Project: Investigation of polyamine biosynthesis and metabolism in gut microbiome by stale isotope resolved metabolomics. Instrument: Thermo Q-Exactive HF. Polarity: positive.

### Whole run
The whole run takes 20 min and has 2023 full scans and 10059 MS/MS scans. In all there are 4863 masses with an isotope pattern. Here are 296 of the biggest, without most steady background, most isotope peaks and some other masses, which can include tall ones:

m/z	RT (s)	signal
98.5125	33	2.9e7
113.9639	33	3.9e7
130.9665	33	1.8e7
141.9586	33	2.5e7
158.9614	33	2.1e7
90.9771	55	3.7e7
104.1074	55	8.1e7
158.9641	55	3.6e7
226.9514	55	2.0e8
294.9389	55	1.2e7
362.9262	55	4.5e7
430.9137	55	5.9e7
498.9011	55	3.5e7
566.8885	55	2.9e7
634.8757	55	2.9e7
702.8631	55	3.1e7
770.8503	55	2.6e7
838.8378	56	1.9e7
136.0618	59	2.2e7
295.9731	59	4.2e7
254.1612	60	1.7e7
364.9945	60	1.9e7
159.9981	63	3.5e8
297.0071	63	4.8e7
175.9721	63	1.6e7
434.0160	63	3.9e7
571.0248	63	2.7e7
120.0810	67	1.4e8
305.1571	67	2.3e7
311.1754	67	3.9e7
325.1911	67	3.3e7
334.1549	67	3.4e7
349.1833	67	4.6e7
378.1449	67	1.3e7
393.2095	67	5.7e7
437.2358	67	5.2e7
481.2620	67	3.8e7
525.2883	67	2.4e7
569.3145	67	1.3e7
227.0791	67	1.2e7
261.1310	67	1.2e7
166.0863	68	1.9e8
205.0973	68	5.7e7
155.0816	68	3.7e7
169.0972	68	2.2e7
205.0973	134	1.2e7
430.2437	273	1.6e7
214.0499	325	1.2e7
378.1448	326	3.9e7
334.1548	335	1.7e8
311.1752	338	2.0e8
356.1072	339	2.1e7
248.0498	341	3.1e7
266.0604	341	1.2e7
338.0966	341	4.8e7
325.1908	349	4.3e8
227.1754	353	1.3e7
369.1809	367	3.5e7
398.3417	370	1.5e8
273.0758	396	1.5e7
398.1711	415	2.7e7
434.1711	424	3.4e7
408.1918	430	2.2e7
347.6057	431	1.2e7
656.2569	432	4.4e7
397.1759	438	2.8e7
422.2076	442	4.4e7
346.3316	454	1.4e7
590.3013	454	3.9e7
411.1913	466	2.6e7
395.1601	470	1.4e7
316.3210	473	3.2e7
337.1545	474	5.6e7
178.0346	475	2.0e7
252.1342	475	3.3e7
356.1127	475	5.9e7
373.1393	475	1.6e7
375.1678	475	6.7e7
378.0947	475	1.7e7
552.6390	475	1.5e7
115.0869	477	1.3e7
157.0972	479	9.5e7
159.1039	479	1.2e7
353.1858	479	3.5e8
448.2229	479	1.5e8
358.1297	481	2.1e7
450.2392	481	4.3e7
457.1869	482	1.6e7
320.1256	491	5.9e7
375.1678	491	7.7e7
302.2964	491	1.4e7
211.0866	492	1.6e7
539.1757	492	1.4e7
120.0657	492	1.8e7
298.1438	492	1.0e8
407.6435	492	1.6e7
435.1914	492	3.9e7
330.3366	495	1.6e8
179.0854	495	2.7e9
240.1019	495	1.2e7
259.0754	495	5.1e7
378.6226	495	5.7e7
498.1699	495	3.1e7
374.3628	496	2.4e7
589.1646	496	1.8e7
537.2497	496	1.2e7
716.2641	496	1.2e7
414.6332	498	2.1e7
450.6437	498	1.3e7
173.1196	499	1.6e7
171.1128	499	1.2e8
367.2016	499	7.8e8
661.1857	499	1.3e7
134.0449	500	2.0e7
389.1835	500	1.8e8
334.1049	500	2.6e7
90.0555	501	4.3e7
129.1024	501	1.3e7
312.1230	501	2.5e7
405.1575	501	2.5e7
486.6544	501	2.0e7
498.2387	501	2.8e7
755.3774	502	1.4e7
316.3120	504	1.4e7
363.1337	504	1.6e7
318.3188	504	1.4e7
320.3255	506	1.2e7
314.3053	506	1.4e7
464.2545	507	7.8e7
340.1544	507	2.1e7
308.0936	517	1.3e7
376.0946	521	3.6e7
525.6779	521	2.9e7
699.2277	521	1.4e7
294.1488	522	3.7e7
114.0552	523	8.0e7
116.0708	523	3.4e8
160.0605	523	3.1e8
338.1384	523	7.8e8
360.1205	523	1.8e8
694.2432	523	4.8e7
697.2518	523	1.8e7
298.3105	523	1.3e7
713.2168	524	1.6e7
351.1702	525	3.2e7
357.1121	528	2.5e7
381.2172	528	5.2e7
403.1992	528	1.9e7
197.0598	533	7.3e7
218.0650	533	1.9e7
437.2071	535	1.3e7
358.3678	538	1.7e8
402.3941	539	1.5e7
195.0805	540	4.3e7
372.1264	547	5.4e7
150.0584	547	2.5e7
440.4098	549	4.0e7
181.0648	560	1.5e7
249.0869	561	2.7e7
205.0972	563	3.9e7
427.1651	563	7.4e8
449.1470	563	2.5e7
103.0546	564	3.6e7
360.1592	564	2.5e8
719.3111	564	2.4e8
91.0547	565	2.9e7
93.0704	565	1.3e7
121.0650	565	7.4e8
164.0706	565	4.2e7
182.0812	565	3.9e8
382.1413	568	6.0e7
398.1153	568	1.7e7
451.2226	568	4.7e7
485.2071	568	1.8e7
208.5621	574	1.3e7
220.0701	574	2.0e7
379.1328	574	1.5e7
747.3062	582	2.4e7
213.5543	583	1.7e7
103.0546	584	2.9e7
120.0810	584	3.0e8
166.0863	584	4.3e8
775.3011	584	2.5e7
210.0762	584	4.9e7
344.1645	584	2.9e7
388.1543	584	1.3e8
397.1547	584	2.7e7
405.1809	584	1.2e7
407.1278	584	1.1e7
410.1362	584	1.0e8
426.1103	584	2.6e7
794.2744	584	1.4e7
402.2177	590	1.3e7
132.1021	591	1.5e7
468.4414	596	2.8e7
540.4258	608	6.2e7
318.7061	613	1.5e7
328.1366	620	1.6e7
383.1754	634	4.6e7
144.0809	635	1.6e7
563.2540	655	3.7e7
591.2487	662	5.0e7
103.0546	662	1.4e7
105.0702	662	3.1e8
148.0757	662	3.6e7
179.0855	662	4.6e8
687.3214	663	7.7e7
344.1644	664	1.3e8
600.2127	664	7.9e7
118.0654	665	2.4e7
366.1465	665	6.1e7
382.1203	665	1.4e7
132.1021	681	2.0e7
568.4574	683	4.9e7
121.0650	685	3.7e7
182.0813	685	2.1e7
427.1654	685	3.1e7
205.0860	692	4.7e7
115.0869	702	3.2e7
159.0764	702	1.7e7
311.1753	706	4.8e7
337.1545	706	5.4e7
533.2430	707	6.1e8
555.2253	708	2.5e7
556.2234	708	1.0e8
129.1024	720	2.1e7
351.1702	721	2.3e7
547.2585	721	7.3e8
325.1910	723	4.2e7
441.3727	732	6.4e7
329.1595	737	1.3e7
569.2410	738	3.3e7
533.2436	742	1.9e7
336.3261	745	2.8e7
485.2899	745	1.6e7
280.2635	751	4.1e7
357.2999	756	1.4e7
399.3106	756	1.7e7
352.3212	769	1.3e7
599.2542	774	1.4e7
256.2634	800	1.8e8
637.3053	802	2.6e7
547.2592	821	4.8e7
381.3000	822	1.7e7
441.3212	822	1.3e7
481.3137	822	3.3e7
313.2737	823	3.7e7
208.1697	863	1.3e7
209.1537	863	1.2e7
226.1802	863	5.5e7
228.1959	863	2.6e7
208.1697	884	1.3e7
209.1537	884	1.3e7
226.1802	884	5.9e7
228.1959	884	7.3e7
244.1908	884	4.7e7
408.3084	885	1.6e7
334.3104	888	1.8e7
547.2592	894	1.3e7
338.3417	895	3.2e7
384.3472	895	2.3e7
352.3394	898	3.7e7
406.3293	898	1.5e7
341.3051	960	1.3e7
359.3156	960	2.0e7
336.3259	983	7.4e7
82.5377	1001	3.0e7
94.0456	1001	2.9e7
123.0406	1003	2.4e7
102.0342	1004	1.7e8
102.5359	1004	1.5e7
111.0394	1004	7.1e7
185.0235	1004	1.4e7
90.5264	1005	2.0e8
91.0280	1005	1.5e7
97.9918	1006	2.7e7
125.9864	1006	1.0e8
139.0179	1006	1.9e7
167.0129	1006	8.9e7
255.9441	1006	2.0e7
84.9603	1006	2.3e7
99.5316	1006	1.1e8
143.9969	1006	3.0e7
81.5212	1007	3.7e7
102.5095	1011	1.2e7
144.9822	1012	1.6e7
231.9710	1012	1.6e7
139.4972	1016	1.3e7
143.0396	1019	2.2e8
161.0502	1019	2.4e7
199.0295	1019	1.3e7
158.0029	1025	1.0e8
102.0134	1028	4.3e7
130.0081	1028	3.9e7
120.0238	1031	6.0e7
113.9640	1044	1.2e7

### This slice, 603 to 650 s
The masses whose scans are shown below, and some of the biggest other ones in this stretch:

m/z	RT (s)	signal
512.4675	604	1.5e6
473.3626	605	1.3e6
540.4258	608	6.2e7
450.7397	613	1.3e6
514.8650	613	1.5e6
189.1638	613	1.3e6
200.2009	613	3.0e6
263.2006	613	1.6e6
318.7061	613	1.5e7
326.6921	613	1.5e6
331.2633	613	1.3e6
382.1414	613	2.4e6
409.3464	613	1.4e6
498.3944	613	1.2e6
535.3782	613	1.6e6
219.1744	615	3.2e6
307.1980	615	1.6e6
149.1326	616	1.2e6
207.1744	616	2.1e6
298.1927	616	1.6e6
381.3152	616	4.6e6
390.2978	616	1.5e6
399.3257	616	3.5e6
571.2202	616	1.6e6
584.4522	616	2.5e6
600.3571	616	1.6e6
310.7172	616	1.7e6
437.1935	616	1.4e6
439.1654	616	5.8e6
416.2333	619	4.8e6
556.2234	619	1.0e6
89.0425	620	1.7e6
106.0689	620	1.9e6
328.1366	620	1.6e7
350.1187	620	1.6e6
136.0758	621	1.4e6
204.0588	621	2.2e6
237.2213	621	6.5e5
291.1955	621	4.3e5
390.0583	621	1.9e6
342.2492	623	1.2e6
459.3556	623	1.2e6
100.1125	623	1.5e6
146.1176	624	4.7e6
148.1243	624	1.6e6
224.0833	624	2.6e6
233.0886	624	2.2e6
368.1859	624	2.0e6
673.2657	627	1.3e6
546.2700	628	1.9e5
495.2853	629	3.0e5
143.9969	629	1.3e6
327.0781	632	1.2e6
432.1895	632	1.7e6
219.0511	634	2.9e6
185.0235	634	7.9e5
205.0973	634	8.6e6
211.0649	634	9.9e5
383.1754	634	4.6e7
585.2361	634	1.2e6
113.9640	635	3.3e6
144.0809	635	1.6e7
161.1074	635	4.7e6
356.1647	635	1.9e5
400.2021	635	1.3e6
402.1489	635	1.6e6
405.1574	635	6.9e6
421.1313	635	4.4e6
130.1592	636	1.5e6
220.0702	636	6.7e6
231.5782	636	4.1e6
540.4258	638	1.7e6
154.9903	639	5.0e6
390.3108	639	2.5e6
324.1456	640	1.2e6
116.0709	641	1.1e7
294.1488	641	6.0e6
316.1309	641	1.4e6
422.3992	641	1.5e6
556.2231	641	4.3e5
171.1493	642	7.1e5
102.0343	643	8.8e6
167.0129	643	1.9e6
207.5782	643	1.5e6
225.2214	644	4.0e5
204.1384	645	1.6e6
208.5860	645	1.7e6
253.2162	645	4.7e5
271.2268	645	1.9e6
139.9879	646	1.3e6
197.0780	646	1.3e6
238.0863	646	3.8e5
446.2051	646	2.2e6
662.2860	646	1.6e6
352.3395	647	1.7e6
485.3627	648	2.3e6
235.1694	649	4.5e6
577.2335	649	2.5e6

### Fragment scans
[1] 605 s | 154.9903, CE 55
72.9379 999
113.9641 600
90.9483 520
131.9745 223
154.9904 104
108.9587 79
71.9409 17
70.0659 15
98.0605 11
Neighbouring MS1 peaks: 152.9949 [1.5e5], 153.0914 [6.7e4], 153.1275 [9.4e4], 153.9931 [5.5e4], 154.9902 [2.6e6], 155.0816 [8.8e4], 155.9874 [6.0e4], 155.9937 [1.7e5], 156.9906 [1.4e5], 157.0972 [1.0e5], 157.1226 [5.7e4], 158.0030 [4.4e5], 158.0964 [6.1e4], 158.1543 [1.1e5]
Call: Likely inorganic or metal-containing ion.

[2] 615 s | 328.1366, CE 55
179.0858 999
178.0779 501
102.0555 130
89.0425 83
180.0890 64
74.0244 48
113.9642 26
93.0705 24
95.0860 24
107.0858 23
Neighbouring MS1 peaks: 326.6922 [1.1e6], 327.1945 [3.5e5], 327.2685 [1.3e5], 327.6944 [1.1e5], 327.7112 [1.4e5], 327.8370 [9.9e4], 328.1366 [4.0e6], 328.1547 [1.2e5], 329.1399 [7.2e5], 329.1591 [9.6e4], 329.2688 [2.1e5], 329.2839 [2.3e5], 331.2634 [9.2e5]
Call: Likely formula C19H21NO2S ([M+H]+, ion C19H22NO2S+). Class: Fluorenes.
Possible structures for C19H21NO2S [M+H]+ (probability):
9H-fluoren-9-ylmethyl N-(3-methylsulfanylpropyl)carbamate, CSCCCNC(=O)OCC1c2ccccc2-c2ccccc21 (in silico), p=21%
not listed, p=79%
Peak formulas, by exact mass:
74.0244 C2H4NO2+
89.0425 C4H9S+
102.0555 C4H8NO2+
178.0779 C14H10+•
179.0858 C14H11+

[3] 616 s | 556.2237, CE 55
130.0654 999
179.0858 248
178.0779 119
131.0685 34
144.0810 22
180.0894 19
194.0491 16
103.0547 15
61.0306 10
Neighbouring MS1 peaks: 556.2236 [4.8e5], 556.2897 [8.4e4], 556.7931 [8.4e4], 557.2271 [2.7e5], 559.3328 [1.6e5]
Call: Ion formula probably C35H30N3O4+.
Peak formulas, by exact mass:
130.0654 C9H8N+
178.0779 C14H10+•
179.0858 C14H11+

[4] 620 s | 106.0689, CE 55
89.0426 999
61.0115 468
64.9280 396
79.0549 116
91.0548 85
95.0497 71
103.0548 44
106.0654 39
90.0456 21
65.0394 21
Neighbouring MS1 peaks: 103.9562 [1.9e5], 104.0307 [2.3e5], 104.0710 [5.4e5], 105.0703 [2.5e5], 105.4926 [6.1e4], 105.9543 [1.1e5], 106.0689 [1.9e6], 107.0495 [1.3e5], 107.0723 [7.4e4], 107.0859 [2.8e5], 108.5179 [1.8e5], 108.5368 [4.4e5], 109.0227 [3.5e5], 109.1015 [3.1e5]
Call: Neutral losses: NH3 to 89.0426, C2H7N to 61.0115.

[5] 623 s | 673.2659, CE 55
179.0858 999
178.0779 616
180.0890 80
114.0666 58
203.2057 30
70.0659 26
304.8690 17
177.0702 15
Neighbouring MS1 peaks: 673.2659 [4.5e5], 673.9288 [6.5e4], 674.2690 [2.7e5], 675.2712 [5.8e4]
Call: Formula only (level 4): C38H31F3N8O, [M+H]+.
Peak formulas, by exact mass:
114.0666 C4H8N3O+
178.0779 C9H9FN3+

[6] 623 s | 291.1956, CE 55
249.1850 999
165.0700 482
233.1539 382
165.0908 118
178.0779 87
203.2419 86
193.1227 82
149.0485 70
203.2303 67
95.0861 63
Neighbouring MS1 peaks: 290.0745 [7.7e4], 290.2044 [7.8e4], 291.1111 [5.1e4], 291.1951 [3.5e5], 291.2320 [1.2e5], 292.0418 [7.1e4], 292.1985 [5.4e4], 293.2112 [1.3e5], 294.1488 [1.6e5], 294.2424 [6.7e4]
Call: The ion is C18H27O3+.
Peak formulas, by exact mass:
95.0861 C7H11+
165.0908 C10H13O2+
193.1227 C12H17O2+ loss of C6H10O
233.1539 C15H21O2+ loss of C3H6O
249.1850 C16H25O2+ loss of C2H2O

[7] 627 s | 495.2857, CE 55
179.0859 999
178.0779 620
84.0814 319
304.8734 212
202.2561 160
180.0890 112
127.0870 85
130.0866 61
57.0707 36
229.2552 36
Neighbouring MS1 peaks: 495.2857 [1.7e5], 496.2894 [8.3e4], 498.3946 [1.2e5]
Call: Ion formula probably C29H39N2O5+.
Peak formulas, by exact mass:
84.0814 C5H10N+
127.0870 C6H11N2O+
130.0866 C6H12NO2+
178.0779 C14H10+•
179.0859 C14H11+

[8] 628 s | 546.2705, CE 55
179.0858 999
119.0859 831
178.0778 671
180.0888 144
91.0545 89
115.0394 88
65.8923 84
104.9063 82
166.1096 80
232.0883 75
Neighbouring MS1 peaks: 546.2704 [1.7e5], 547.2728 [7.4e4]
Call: Fragments with one fitting formula: 166.1096 C7H12N5+, 119.0859 C9H11+, 115.0394 C5H7O3+, 91.0545 C7H7+.

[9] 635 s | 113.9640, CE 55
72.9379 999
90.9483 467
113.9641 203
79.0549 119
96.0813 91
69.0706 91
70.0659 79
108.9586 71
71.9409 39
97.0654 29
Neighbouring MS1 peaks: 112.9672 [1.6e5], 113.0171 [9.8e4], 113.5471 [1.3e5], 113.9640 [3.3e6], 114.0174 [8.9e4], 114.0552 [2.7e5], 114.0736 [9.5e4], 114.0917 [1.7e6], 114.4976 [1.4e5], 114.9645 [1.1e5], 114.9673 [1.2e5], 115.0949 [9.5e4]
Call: Reads as iron adduct ion (FeC2H4NO+).

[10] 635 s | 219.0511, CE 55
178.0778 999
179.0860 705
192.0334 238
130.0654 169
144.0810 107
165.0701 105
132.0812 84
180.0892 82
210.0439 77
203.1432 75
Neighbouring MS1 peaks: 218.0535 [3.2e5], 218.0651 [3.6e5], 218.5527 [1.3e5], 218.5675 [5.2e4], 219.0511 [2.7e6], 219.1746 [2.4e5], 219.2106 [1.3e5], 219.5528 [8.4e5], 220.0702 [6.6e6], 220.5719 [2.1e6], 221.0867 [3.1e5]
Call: Not annotated.

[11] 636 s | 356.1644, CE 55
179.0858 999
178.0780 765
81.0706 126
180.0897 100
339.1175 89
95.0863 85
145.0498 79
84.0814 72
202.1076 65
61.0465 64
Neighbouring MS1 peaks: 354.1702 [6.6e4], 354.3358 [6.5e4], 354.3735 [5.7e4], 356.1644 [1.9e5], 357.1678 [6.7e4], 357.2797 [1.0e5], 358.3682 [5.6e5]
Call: Candidate ion formulas, none certain: C24H22NO2+ 0.89. Assuming C24H22NO2+: fragment formulas: 179.0858 C14H11+, 95.0863 C7H11+, 84.0814 C5H10N+, 81.0706 C6H9+.

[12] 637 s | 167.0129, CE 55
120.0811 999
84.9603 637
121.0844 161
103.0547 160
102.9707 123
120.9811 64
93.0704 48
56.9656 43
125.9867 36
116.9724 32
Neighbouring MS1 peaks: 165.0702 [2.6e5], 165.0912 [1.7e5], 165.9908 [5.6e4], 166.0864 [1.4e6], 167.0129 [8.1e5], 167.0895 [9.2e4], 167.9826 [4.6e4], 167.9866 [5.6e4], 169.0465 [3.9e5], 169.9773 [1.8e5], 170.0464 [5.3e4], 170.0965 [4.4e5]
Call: No annotation.

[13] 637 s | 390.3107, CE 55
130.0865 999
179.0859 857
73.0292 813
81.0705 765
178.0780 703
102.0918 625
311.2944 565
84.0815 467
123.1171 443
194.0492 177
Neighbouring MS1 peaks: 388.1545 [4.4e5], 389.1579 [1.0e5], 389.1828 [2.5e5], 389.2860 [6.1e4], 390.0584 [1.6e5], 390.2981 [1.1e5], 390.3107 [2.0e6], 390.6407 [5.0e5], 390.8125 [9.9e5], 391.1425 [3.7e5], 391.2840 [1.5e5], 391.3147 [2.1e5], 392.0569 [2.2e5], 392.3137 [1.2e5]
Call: Fragments with one fitting formula: 130.0865 C6H12NO2+, 123.1171 C9H15+, 102.0918 C5H12NO+, 84.0815 C5H10N+, 81.0705 C6H9+.

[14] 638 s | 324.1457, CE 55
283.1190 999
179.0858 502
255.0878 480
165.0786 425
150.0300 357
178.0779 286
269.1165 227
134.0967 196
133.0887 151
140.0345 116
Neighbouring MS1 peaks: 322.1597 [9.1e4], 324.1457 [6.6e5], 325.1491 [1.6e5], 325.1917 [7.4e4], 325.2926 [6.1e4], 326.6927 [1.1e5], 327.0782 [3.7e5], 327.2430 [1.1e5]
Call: Ion formula probably C17H18N5O2+.
Peak formulas, by exact mass:
134.0967 C9H12N+
150.0300 C6H4N3O2+
165.0786 C7H9N4O+
178.0779 C14H10+•
179.0858 C14H11+
255.0878 C13H11N4O2+ loss of C4H7N
269.1165 C15H15N3O2+•

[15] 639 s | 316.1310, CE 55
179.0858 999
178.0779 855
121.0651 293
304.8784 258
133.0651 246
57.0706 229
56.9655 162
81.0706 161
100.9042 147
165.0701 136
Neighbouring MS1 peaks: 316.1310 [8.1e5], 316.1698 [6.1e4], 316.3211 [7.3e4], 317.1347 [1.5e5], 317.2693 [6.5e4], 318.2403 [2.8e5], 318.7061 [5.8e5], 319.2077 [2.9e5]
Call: Tentatively 9H-fluoren-9-ylmethyl pyrrolidine-2-carboxylate, O=C(OCC1c2ccccc2-c2ccccc21)C1CCCN1 (C19H19NO2, [M+Na]+). Another ion of the same compound would help confirm this.
Peak formulas, by exact mass:
57.0706 C4H9+
81.0706 C6H9+
121.0651 C8H9O+
133.0651 C9H9O+
165.0701 C13H9+
178.0779 C14H10+•
179.0858 C14H11+

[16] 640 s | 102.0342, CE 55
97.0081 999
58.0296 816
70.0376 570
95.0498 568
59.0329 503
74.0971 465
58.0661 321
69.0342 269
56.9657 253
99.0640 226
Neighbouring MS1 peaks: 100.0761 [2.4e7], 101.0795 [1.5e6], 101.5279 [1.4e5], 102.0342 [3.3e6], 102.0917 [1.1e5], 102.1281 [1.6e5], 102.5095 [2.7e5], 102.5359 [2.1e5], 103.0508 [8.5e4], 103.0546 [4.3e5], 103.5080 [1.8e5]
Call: Unknown.

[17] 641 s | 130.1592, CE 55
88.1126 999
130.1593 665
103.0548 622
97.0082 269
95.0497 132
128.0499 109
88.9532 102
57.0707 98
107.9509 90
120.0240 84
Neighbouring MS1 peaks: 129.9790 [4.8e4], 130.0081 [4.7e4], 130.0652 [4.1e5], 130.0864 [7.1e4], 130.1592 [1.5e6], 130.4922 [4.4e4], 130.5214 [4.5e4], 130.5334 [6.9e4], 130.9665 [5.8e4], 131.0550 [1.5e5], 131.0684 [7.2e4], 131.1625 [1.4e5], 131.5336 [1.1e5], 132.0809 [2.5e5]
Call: Ion formula probably C8H20N+.

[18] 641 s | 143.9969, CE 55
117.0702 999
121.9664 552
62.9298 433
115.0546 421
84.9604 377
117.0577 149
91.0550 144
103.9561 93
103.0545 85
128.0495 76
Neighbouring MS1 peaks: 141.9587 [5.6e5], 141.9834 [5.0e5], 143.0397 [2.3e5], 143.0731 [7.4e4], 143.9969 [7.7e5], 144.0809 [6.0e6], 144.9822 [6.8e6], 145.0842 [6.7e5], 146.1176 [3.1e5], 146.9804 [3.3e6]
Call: No confident match or formula. The spectrum may be mixed.

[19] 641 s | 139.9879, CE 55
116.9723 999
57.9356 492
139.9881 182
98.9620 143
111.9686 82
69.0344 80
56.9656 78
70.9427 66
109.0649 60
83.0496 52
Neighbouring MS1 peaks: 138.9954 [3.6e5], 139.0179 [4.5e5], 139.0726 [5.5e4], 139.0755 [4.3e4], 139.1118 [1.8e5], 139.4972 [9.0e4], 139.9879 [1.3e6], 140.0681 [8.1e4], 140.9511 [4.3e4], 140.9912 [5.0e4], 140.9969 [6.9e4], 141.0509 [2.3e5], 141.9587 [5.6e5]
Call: Likely inorganic or metal-containing ion.

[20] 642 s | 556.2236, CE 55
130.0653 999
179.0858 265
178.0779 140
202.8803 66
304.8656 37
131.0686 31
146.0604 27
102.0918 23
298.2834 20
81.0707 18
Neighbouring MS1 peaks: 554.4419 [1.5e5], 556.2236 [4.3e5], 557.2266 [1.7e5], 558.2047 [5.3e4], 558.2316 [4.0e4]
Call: Ion formula probably C35H30N3O4+.
Peak formulas, by exact mass:
130.0653 C9H8N+
178.0779 C14H10+•
179.0858 C14H11+

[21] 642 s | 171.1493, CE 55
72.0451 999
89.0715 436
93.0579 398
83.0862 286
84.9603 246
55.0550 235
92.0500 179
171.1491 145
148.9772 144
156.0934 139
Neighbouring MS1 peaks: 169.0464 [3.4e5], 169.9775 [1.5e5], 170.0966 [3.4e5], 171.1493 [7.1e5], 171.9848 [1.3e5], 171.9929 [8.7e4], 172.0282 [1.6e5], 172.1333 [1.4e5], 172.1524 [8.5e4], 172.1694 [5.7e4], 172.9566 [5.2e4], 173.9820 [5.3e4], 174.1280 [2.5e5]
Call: Likely formula C9H18N2O ([M+H]+, ion C9H19N2O+).
Possible structures for C9H18N2O [M+H]+ (probability):
3-Cyclohexyl-1,1-dimethylurea, CN(C)C(=O)NC1CCCCC1, p=19%
not listed, p=81%
Peak formulas, by exact mass:
55.0550 C4H7+
72.0451 C3H6NO+ loss of C6H13N
83.0862 C6H11+ loss of C3H8N2O
89.0715 C3H9N2O+ loss of C6H10
92.0500 C6H6N+
93.0579 C6H7N+•
171.1491 C9H19N2O+ precursor

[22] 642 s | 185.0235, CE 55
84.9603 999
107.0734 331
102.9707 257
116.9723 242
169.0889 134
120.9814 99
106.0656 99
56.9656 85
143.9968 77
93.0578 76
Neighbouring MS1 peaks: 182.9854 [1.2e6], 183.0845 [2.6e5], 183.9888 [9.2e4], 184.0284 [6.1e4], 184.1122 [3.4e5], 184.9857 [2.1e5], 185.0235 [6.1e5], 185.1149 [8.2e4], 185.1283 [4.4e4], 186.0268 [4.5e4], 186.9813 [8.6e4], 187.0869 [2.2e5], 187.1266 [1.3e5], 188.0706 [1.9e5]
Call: Likely inorganic or metal-containing ion.

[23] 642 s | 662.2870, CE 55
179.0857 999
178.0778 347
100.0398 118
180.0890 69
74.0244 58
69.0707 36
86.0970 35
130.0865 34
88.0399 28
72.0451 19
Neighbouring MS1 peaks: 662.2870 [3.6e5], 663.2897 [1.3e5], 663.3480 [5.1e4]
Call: Fragments with one fitting formula: 100.0398 C4H6NO2+, 74.0244 C2H4NO2+.

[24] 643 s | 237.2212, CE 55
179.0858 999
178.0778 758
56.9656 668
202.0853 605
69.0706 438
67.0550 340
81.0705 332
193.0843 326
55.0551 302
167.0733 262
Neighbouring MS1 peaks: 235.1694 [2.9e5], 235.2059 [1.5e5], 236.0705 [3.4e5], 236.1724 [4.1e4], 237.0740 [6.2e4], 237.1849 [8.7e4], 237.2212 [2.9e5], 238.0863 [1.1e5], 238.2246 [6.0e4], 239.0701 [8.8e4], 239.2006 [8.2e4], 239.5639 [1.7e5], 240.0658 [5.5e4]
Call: The ion is C16H29O+. Some main peaks are unassigned, so the spectrum may be mixed.

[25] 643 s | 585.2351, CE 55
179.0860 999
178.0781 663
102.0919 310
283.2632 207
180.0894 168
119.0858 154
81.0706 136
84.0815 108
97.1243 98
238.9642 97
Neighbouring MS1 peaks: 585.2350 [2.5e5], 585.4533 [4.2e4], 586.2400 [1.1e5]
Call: Ion formula probably C35H34N2NaO5+. Another ion of the same compound would help confirm this.
Peak formulas, by exact mass:
81.0706 C6H9+
84.0815 C5H10N+
102.0919 C5H12NO+
119.0858 C9H11+
178.0781 C14H10+•
179.0860 C14H11+

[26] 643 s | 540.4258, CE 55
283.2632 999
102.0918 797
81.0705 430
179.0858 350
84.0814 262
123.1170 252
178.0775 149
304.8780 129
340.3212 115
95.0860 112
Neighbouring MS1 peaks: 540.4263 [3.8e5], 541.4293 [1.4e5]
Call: Likely formula C31H57NO6 ([M+H]+, ion C31H58NO6+).
Possible structures for C31H57NO6 [M+H]+ (probability):
CCCCCCCCCCCCCCCC(=O)OCCN1C(C)(C)CC(OC(=O)CCC(=O)O)CC1(C)C (in silico), p=18%
not listed, p=82%
Peak formulas, by exact mass:
81.0705 C6H9+
84.0814 C5H10N+
95.0860 C7H11+
102.0918 C5H12NO+
123.1170 C9H15+
178.0775 C14H10+•
179.0858 C14H11+
283.2632 C18H35O2+

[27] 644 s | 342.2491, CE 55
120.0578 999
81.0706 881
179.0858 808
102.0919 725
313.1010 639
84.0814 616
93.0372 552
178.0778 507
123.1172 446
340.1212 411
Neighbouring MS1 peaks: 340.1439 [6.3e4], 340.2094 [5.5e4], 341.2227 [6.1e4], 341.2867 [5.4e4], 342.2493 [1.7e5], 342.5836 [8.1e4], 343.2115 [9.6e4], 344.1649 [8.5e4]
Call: Fragments with one fitting formula: 123.1172 C9H15+, 102.0919 C5H12NO+, 84.0814 C5H10N+, 81.0706 C6H9+.

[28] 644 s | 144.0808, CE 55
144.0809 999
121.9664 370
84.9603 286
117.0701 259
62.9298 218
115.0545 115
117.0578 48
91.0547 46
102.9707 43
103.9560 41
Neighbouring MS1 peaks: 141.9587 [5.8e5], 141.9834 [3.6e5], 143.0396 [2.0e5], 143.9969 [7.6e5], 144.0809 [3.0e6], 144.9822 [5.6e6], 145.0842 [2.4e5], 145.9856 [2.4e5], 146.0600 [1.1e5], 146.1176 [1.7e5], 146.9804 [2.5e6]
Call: The ion is C10H10N+.

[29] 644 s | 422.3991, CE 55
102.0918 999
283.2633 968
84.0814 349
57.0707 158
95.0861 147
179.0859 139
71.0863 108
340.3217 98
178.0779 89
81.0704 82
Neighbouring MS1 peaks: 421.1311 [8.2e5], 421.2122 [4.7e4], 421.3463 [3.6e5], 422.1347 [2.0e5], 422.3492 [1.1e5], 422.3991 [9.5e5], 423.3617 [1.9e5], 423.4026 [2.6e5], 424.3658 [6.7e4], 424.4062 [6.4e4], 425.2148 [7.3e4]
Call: Fragments with one fitting formula: 102.0918 C5H12NO+, 95.0861 C7H11+, 84.0814 C5H10N+, 81.0704 C6H9+.

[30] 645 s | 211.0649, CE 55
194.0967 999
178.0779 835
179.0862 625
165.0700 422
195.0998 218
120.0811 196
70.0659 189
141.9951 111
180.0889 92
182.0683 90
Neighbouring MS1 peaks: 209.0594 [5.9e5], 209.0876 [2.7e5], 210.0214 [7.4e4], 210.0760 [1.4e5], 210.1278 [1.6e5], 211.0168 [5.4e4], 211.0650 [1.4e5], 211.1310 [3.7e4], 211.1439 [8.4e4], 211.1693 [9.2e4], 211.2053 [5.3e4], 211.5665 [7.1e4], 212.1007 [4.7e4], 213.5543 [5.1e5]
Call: Fragments with one fitting formula: 120.0811 C8H10N+. The spectrum may be mixed.

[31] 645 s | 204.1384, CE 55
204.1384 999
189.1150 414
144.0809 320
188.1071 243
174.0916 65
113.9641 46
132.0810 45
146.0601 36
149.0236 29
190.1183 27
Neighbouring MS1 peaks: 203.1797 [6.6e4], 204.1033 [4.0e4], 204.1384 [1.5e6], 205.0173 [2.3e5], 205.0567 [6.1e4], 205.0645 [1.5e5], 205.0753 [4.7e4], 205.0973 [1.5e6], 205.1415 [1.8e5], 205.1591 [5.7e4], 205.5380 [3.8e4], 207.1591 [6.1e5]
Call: Likely formula C13H17NO ([M+H]+, ion C13H18NO+).
Peak formulas, by exact mass:
132.0810 C9H10N+ loss of C4H8O
144.0809 C10H10N+ loss of C3H8O
146.0601 C9H8NO+ loss of C4H10
174.0916 C11H12NO+ loss of C2H6
188.1071 C12H14NO+ loss of CH4
189.1150 C12H15NO+•
204.1384 C13H18NO+ precursor

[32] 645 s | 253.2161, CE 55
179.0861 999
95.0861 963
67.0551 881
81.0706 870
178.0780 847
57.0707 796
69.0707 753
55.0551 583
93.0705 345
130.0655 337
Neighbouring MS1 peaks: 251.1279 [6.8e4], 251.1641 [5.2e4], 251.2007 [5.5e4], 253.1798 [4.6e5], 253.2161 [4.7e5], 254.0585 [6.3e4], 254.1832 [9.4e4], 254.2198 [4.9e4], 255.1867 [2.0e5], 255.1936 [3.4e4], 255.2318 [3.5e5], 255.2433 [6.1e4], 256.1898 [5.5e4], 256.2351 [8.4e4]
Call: The ion is C16H29O2+.
Peak formulas, by exact mass:
55.0551 C4H7+
57.0707 C4H9+
67.0551 C5H7+
69.0707 C5H9+
81.0706 C6H9+
93.0705 C7H9+
95.0861 C7H11+

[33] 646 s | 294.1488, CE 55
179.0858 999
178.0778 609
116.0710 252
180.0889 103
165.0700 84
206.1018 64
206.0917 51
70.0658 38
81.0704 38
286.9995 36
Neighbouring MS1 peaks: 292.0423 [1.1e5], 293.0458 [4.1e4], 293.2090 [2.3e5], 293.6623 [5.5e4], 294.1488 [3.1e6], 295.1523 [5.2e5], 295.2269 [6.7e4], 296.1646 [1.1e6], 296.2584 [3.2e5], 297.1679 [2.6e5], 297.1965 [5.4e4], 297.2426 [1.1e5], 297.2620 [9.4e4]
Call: Comes out with scan 15, and together they fit one molecule, C19H19NO2, as [M+Na]+ there and [M+H]+ here. [M+H]+ of C19H19NO2; a weak lead is 9H-fluoren-9-ylmethyl pyrrolidine-2-carboxylate, O=C(OCC1c2ccccc2-c2ccccc21)C1CCCN1 or something close to it.
Possible structures for C19H19NO2 [M+H]+ (probability):
9H-fluoren-9-ylmethyl pyrrolidine-2-carboxylate, O=C(OCC1c2ccccc2-c2ccccc21)C1CCCN1, p=39%
not listed, p=61%
Peak formulas, by exact mass:
116.0710 C5H10NO2+
165.0700 C13H9+
178.0778 C14H10+•
179.0858 C14H11+

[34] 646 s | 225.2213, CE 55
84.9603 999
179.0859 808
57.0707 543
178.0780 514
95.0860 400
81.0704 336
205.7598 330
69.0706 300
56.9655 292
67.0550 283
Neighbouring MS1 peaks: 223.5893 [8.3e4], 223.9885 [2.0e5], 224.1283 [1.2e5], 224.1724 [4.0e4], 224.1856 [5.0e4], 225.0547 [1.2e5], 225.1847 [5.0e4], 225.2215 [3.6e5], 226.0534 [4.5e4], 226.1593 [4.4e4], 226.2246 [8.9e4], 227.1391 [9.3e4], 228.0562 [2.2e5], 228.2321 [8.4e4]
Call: Ion formula probably C15H29O+. Some main peaks are unassigned, so the spectrum may be mixed.

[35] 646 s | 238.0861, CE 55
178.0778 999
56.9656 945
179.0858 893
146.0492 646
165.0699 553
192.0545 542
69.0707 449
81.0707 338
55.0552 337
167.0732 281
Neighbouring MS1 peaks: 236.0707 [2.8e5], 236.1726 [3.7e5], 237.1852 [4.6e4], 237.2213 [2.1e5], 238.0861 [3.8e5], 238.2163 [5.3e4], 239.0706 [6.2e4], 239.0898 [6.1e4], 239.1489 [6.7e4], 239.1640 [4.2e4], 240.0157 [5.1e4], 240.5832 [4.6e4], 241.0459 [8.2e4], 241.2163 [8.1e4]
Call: Ion formula probably C15H12NO2+.

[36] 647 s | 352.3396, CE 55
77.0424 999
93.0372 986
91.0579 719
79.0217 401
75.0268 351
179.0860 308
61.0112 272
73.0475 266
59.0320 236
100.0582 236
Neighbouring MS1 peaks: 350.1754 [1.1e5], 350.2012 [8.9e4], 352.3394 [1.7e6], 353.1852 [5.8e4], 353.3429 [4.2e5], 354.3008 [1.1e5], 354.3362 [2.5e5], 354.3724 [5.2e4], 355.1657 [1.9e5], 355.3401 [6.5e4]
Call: Unassigned.

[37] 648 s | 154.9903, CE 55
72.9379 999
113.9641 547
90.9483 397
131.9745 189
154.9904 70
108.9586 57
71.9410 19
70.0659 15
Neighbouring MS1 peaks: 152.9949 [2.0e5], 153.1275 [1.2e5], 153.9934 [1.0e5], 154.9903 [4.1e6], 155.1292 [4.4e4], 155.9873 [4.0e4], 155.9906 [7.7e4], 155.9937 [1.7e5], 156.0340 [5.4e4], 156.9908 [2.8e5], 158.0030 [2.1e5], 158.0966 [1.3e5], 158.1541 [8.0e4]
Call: Likely inorganic or metal-containing ion.

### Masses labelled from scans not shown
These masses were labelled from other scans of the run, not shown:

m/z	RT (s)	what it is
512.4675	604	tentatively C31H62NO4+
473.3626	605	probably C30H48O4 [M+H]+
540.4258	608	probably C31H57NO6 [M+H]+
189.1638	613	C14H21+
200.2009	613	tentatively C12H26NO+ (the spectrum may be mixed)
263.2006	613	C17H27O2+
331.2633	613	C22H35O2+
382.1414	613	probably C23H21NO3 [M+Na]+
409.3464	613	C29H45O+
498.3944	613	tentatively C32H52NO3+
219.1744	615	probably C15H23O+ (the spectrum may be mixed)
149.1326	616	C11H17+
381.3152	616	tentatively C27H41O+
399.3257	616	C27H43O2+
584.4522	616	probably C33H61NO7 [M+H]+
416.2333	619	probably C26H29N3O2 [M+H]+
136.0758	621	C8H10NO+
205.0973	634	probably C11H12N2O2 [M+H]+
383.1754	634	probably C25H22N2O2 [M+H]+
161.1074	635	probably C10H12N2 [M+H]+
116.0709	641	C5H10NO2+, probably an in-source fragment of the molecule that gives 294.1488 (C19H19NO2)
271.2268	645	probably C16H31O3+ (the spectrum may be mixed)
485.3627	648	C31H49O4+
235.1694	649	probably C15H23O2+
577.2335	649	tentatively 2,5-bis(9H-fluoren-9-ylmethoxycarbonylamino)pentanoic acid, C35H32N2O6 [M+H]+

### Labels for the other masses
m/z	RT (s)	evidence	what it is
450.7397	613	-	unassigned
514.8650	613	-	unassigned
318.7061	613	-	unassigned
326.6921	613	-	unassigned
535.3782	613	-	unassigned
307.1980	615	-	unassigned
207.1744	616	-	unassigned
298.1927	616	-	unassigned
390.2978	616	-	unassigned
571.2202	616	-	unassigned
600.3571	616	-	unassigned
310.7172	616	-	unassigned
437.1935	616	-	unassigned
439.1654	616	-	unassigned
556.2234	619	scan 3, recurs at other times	tentatively C35H30N3O4+ (perhaps background, or a peak's tail)
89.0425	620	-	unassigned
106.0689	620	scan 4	unassigned
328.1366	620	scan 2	probably C19H21NO2S [M+H]+
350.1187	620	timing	probably [M+Na]+ of the molecule that gives 328.1366 (C19H21NO2S)
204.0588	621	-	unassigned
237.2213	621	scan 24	probably C16H29O+ (the spectrum may be mixed)
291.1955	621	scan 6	C18H27O3+
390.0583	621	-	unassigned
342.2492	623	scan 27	unassigned
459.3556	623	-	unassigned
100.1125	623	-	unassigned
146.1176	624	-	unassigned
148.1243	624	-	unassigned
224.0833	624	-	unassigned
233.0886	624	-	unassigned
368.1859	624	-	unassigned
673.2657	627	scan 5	probably C38H31F3N8O [M+H]+
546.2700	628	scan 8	unassigned
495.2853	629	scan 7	tentatively C29H39N2O5+
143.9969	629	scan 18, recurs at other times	unassigned (perhaps background, or a peak's tail)
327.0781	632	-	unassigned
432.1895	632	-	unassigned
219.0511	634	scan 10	unassigned
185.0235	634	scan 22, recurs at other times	probably an inorganic or metal-containing ion (perhaps background, or a peak's tail)
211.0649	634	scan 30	unassigned
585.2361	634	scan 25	tentatively C35H34N2NaO5+
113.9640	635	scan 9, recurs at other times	probably an iron adduct ion (perhaps background, or a peak's tail)
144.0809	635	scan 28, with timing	probably [M+H-NH3]+ of the molecule that gives 161.1074 (C10H12N2)
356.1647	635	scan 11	unassigned
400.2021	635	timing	probably [M+NH4]+ of the molecule that gives 383.1754 (C25H22N2O2)
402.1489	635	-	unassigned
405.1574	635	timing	probably [M+Na]+ of the molecule that gives 383.1754 (C25H22N2O2)
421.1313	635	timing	probably [M+K]+ of the molecule that gives 383.1754 (C25H22N2O2)
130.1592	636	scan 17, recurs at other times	tentatively C8H20N+ (perhaps background, or a peak's tail)
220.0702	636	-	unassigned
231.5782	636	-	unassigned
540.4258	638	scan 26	probably C31H57NO6 [M+H]+
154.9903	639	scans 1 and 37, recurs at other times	probably an inorganic or metal-containing ion (perhaps background, or a peak's tail)
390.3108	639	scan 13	unassigned
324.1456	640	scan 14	tentatively C17H18N5O2+
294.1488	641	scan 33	tentatively 9H-fluoren-9-ylmethyl pyrrolidine-2-carboxylate or an isomer, C19H19NO2 [M+H]+
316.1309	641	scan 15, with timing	probably [M+Na]+ of the molecule that gives 294.1488 (C19H19NO2)
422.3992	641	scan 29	unassigned
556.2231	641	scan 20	tentatively C35H30N3O4+
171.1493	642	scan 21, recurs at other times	probably C9H18N2O [M+H]+ (perhaps background, or a peak's tail)
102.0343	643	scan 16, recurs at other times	unassigned (perhaps background, or a peak's tail)
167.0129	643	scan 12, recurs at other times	unassigned (perhaps background, or a peak's tail)
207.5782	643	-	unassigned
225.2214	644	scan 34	tentatively C15H29O+ (the spectrum may be mixed)
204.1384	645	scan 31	probably C13H17NO [M+H]+
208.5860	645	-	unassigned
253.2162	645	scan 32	C16H29O2+
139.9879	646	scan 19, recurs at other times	probably an inorganic or metal-containing ion (perhaps background, or a peak's tail)
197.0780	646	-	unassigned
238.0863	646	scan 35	tentatively C15H12NO2+
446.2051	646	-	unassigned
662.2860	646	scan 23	unassigned
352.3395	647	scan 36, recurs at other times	unassigned (perhaps background, or a peak's tail)

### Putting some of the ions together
- At 620 s, 2 masses probably come from one molecule, C19H21NO2S: 328.1366 [M+H]+ and 350.1187 [M+Na]+.
- At 634 s, 4 masses probably come from one molecule, C25H22N2O2: 383.1754 [M+H]+, 405.1574 [M+Na]+, 400.2021 [M+NH4]+ and 421.1313 [M+K]+.
- At 635 s, 2 masses probably come from one molecule, C10H12N2: 161.1074 [M+H]+ and 144.0809 [M+H-NH3]+.
- At 641 s, 3 masses probably come from one molecule, tentatively 9H-fluoren-9-ylmethyl pyrrolidine-2-carboxylate or an isomer (C19H19NO2): 294.1488 [M+H]+, 316.1309 [M+Na]+ and 116.0709 fragment.